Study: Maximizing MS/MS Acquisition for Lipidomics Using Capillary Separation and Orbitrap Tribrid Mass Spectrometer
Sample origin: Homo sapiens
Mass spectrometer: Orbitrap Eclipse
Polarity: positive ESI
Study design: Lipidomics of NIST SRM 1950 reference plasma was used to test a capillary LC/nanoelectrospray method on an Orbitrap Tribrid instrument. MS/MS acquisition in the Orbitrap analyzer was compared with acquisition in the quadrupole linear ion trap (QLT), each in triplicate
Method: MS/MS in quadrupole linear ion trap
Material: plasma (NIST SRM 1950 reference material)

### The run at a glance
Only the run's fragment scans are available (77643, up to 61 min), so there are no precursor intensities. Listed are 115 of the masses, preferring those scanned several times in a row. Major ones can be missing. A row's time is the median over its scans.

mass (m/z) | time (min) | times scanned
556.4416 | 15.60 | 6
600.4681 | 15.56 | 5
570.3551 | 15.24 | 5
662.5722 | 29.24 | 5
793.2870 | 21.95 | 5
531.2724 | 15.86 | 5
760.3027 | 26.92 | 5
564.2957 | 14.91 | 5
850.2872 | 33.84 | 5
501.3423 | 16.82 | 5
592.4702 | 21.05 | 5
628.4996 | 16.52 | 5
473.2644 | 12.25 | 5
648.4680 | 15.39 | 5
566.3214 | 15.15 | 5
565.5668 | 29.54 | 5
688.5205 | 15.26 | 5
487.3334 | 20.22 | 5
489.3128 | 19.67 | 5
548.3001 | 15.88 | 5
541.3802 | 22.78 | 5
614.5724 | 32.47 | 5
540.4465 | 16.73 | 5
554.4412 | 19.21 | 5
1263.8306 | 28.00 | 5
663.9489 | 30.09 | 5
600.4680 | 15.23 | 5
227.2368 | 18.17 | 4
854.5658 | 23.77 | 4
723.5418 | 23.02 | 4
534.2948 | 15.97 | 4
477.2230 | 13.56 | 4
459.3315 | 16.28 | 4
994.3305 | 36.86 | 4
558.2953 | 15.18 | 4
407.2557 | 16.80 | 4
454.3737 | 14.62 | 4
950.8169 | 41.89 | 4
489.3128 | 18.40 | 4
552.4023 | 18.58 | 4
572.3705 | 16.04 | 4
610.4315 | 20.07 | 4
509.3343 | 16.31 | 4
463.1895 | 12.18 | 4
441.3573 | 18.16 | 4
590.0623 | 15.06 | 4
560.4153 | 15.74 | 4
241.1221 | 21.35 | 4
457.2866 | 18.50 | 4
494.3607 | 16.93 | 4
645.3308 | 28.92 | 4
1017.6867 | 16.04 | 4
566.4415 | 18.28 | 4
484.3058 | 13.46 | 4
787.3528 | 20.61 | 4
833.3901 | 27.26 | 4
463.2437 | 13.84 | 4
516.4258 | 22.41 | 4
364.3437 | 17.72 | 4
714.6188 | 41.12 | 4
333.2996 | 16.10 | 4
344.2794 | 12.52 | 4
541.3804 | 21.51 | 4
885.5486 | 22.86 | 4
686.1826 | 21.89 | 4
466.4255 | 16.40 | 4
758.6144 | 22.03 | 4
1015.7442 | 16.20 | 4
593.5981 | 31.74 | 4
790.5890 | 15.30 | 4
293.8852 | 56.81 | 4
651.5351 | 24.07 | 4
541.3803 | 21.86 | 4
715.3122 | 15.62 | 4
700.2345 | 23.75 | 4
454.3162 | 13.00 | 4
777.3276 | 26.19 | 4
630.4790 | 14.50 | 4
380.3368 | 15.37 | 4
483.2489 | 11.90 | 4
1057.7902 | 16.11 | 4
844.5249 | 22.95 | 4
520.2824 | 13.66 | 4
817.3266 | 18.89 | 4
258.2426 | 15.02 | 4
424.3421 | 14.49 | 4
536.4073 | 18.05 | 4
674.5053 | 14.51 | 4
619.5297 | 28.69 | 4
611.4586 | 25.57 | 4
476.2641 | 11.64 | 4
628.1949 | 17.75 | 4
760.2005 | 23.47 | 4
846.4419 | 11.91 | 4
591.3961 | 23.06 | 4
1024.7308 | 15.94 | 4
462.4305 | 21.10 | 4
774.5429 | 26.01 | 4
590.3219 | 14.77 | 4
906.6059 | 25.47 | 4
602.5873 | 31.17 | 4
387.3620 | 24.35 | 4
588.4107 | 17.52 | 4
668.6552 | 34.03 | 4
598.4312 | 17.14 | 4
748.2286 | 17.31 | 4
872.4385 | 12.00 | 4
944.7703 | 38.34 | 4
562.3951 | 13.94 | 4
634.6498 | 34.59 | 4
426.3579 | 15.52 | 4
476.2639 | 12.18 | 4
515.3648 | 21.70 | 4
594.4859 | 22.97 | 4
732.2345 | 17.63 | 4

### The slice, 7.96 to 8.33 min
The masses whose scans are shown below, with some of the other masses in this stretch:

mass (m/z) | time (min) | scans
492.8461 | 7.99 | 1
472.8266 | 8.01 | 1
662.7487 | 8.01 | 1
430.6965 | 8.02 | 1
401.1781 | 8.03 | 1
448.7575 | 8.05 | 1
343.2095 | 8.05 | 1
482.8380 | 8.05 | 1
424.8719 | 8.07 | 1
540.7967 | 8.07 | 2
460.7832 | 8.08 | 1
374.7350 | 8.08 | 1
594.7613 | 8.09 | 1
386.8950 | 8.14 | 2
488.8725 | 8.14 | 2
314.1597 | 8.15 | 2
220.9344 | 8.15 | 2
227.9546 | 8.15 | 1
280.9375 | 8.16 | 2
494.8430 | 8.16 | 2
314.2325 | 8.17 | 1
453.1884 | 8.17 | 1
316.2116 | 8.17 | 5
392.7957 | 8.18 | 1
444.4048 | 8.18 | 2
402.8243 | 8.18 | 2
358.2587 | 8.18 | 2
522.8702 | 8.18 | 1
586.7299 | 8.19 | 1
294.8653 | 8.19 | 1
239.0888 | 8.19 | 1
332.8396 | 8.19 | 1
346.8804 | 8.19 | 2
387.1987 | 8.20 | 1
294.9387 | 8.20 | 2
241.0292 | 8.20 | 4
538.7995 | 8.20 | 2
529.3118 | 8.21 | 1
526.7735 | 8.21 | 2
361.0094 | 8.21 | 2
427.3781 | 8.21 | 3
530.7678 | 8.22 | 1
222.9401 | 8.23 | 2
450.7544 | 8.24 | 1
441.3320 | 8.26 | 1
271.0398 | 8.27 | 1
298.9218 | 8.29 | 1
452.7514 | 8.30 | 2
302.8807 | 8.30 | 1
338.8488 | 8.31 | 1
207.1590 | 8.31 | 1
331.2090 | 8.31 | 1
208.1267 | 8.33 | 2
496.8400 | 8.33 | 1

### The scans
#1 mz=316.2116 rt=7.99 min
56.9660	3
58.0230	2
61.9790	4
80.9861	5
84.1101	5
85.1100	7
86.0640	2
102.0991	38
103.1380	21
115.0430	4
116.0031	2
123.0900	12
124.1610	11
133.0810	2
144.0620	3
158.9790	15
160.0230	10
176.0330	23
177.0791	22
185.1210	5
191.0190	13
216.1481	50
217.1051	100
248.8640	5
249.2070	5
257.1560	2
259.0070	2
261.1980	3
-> The ion is C16H30NO5+. A better scan would help confirm this. Some main peaks are unassigned, so the spectrum may be mixed.

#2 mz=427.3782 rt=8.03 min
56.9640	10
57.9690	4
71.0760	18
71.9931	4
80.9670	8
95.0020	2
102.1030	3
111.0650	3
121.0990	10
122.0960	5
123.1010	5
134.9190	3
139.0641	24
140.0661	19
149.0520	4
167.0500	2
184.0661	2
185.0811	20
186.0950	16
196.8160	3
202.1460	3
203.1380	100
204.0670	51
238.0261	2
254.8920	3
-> The ion is C26H51O4+. A better scan would help confirm this. Some main peaks are unassigned, so the spectrum may be mixed.

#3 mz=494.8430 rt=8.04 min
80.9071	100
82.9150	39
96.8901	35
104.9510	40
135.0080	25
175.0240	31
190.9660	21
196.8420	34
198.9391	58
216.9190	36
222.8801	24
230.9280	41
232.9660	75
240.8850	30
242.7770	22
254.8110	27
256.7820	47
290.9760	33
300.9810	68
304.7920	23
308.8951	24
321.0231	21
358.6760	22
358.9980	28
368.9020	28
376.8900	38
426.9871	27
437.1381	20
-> Likely inorganic or metal-containing ion. (p = 0.65)

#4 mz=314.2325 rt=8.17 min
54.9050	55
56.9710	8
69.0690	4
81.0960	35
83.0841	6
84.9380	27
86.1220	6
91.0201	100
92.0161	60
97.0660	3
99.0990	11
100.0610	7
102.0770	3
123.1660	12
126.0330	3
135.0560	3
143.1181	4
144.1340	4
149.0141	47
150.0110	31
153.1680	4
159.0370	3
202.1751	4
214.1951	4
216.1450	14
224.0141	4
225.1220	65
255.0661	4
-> Ion formula probably C17H32NO4+. A better scan would help confirm this. Some main peaks are unassigned, so the spectrum may be mixed.

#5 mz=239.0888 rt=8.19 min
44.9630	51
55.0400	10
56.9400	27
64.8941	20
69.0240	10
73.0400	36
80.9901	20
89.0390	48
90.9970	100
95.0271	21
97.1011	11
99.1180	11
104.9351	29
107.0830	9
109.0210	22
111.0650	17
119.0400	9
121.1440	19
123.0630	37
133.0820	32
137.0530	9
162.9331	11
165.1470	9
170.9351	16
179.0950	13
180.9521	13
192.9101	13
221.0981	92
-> No formula scored well. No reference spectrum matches.

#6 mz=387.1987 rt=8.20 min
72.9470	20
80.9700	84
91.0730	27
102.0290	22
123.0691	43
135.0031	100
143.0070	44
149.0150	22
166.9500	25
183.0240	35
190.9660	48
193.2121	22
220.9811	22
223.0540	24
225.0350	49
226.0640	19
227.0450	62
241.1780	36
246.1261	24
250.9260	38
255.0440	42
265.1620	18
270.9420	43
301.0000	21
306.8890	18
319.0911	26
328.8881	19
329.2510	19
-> No formula scored well. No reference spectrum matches.

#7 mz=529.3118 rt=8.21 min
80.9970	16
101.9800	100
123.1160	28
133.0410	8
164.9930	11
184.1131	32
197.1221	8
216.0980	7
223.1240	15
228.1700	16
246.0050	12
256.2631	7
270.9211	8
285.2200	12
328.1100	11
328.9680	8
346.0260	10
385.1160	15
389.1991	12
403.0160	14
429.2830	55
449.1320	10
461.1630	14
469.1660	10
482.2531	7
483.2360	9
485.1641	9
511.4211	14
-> No formula scored well. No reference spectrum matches.

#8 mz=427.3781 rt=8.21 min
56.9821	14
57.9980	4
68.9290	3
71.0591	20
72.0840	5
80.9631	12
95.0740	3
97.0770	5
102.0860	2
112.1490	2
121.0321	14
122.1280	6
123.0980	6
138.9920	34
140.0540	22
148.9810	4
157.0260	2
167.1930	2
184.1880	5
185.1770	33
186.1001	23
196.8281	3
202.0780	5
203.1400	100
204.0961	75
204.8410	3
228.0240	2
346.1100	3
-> The ion is C26H51O4+. A better scan would help confirm this. Some main peaks are unassigned, so the spectrum may be mixed.

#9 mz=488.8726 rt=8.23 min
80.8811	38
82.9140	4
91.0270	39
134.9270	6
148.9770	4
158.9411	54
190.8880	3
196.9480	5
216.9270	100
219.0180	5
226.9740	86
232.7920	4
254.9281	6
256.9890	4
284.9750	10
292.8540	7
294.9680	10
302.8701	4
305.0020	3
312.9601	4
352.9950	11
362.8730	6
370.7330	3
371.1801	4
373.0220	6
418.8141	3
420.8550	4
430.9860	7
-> Likely inorganic or metal-containing ion. (p = 0.65)

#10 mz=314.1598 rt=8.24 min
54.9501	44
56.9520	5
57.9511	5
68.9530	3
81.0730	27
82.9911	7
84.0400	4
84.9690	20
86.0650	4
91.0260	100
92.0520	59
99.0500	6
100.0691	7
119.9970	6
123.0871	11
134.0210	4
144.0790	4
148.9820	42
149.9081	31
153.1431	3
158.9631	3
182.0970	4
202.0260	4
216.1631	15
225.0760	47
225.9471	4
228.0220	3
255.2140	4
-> Ion formula probably C15H24NO6+. Some main peaks are unassigned, so the spectrum may be mixed.

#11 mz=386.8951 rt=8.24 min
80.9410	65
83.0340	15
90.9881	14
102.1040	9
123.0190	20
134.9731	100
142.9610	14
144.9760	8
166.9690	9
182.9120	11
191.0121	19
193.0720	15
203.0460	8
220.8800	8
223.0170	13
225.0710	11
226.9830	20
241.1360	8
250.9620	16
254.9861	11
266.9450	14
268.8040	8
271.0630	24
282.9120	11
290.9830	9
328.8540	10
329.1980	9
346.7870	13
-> Likely inorganic or metal-containing ion. (p = 0.65)

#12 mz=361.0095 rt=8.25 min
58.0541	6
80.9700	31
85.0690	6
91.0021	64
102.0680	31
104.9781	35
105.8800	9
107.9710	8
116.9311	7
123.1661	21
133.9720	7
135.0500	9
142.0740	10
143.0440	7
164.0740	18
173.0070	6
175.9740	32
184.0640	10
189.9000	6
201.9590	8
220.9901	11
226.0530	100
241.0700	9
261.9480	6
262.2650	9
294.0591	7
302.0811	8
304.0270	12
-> Likely inorganic or metal-containing ion. A better scan would help confirm this. (p = 0.78)

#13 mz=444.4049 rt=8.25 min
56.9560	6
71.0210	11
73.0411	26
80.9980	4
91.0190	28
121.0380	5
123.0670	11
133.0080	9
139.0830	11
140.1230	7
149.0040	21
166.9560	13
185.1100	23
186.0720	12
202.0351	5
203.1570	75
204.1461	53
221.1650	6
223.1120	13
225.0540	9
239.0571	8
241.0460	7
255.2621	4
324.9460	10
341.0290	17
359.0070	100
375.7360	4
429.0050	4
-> The ion is C26H54NO4+. A better scan would help confirm this. Some main peaks are unassigned, so the spectrum may be mixed.

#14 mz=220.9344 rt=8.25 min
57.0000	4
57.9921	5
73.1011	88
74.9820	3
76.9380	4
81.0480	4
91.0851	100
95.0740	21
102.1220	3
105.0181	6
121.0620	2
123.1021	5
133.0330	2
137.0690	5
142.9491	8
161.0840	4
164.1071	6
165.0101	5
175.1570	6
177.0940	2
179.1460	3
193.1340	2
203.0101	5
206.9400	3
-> Likely siloxane background ion. A better scan would help confirm this. (p = 0.93)

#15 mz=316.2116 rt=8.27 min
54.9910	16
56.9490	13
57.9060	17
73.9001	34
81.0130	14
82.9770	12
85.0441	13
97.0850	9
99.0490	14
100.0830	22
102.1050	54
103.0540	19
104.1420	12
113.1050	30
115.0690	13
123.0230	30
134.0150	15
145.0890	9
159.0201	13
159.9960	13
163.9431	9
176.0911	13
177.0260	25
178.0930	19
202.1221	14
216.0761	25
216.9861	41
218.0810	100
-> The ion is C16H30NO5+. A better scan would help confirm this. Some main peaks are unassigned, so the spectrum may be mixed.

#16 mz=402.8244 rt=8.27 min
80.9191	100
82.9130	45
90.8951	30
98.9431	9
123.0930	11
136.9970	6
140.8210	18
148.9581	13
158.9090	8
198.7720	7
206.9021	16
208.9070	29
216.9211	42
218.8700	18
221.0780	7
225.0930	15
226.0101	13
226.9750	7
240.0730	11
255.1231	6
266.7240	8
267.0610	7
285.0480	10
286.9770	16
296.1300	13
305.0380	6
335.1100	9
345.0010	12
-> Likely inorganic or metal-containing ion. (p = 0.65)

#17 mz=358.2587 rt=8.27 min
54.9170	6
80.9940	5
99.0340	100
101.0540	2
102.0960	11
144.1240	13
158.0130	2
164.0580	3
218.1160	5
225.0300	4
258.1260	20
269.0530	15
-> Ion formula probably C19H36NO5+. A better scan would help confirm this. Some main peaks are unassigned, so the spectrum may be mixed.

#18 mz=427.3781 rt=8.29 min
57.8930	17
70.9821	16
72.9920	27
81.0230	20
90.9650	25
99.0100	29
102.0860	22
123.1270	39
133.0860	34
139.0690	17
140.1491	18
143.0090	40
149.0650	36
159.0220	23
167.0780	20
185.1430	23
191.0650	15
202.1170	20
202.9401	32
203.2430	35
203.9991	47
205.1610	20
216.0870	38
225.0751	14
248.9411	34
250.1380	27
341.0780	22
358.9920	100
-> Ion formula probably C26H51O4+. Some main peaks are unassigned, so the spectrum may be mixed.

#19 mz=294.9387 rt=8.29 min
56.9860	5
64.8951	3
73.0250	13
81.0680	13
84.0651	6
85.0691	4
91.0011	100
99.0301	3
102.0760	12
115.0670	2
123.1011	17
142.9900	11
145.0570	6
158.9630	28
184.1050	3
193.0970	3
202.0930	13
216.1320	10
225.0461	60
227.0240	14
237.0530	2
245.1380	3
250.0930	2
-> Likely salt cluster ion. A better scan would help confirm this. (p = 0.87)

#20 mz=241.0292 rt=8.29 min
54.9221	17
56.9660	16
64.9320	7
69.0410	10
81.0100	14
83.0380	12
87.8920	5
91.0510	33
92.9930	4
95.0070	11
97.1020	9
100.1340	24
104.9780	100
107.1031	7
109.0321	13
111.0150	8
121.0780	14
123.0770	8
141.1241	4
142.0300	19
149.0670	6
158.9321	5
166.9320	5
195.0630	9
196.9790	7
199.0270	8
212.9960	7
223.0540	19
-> Ion formula probably C12H10NaO2S+. Another ion of the same compound would help confirm this.

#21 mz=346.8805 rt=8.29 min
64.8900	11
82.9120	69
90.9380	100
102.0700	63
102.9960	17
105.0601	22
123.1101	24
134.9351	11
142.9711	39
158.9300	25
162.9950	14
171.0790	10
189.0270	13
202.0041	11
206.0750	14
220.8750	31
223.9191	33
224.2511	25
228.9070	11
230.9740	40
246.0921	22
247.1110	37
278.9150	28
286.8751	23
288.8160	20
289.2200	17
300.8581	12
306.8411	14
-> Likely inorganic or metal-containing ion. A better scan would help confirm this. (p = 0.78)

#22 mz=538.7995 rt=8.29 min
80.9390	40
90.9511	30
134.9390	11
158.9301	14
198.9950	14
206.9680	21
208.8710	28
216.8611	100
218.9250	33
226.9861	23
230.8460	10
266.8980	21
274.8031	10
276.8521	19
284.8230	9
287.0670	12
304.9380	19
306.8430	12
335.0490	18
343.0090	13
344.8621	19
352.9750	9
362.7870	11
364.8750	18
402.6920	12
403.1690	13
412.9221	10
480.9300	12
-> Likely inorganic or metal-containing ion. (p = 0.65)

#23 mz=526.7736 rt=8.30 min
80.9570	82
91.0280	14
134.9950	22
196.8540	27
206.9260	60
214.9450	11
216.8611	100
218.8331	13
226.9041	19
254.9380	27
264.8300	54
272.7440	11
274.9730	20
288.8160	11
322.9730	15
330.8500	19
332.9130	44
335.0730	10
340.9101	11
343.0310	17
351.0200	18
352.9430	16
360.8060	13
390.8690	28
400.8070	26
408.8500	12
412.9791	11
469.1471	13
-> Likely inorganic or metal-containing ion. (p = 0.65)

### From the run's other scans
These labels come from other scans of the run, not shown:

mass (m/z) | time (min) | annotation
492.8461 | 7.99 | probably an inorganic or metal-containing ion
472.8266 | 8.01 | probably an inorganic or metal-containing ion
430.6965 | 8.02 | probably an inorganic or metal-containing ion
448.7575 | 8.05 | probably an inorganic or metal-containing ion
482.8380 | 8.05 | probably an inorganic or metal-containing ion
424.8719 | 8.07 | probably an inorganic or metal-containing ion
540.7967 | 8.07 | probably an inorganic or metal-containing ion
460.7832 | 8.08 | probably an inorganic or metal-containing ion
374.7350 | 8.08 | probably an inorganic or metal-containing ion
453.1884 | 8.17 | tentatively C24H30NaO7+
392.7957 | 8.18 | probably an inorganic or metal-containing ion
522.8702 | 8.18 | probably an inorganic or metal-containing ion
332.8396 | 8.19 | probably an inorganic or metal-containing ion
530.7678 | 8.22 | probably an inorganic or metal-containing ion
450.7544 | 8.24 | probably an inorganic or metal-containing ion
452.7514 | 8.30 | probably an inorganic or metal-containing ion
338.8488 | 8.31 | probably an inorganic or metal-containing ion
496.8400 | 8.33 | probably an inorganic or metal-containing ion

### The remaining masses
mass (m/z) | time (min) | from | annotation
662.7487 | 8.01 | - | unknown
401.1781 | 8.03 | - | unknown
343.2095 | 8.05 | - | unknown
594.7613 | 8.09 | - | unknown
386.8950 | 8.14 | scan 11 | probably an inorganic or metal-containing ion
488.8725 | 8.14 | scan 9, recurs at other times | probably an inorganic or metal-containing ion (perhaps background, or a peak's tail)
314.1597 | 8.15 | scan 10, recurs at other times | tentatively C15H24NO6+ (the spectrum may be mixed) (perhaps background, or a peak's tail)
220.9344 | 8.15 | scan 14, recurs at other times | probably a siloxane background ion (perhaps background, or a peak's tail)
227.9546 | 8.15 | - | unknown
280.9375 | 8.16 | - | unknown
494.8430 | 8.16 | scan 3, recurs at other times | probably an inorganic or metal-containing ion (perhaps background, or a peak's tail)
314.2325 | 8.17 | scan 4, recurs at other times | tentatively C17H32NO4+ (the spectrum may be mixed) (perhaps background, or a peak's tail)
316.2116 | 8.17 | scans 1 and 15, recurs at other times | probably C16H30NO5+ (the spectrum may be mixed) (perhaps background, or a peak's tail)
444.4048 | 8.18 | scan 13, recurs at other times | probably C26H54NO4+ (the spectrum may be mixed) (perhaps background, or a peak's tail)
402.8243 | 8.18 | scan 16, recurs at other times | probably an inorganic or metal-containing ion (perhaps background, or a peak's tail)
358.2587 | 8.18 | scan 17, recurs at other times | tentatively C19H36NO5+ (the spectrum may be mixed) (perhaps background, or a peak's tail)
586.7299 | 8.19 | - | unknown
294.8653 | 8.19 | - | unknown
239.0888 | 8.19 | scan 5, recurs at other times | unknown (perhaps background, or a peak's tail)
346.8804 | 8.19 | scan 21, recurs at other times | probably an inorganic or metal-containing ion (perhaps background, or a peak's tail)
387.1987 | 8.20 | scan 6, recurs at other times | unknown (perhaps background, or a peak's tail)
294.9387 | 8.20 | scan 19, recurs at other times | probably a salt cluster ion (perhaps background, or a peak's tail)
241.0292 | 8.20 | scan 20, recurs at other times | tentatively C12H10NaO2S+ (perhaps background, or a peak's tail)
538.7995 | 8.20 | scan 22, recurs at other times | probably an inorganic or metal-containing ion (perhaps background, or a peak's tail)
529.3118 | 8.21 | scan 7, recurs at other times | unknown (perhaps background, or a peak's tail)
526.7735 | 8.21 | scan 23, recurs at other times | probably an inorganic or metal-containing ion (perhaps background, or a peak's tail)
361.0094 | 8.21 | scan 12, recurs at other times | probably an inorganic or metal-containing ion (perhaps background, or a peak's tail)
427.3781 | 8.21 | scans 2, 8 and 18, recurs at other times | probably C26H51O4+ (the spectrum may be mixed) (perhaps background, or a peak's tail)
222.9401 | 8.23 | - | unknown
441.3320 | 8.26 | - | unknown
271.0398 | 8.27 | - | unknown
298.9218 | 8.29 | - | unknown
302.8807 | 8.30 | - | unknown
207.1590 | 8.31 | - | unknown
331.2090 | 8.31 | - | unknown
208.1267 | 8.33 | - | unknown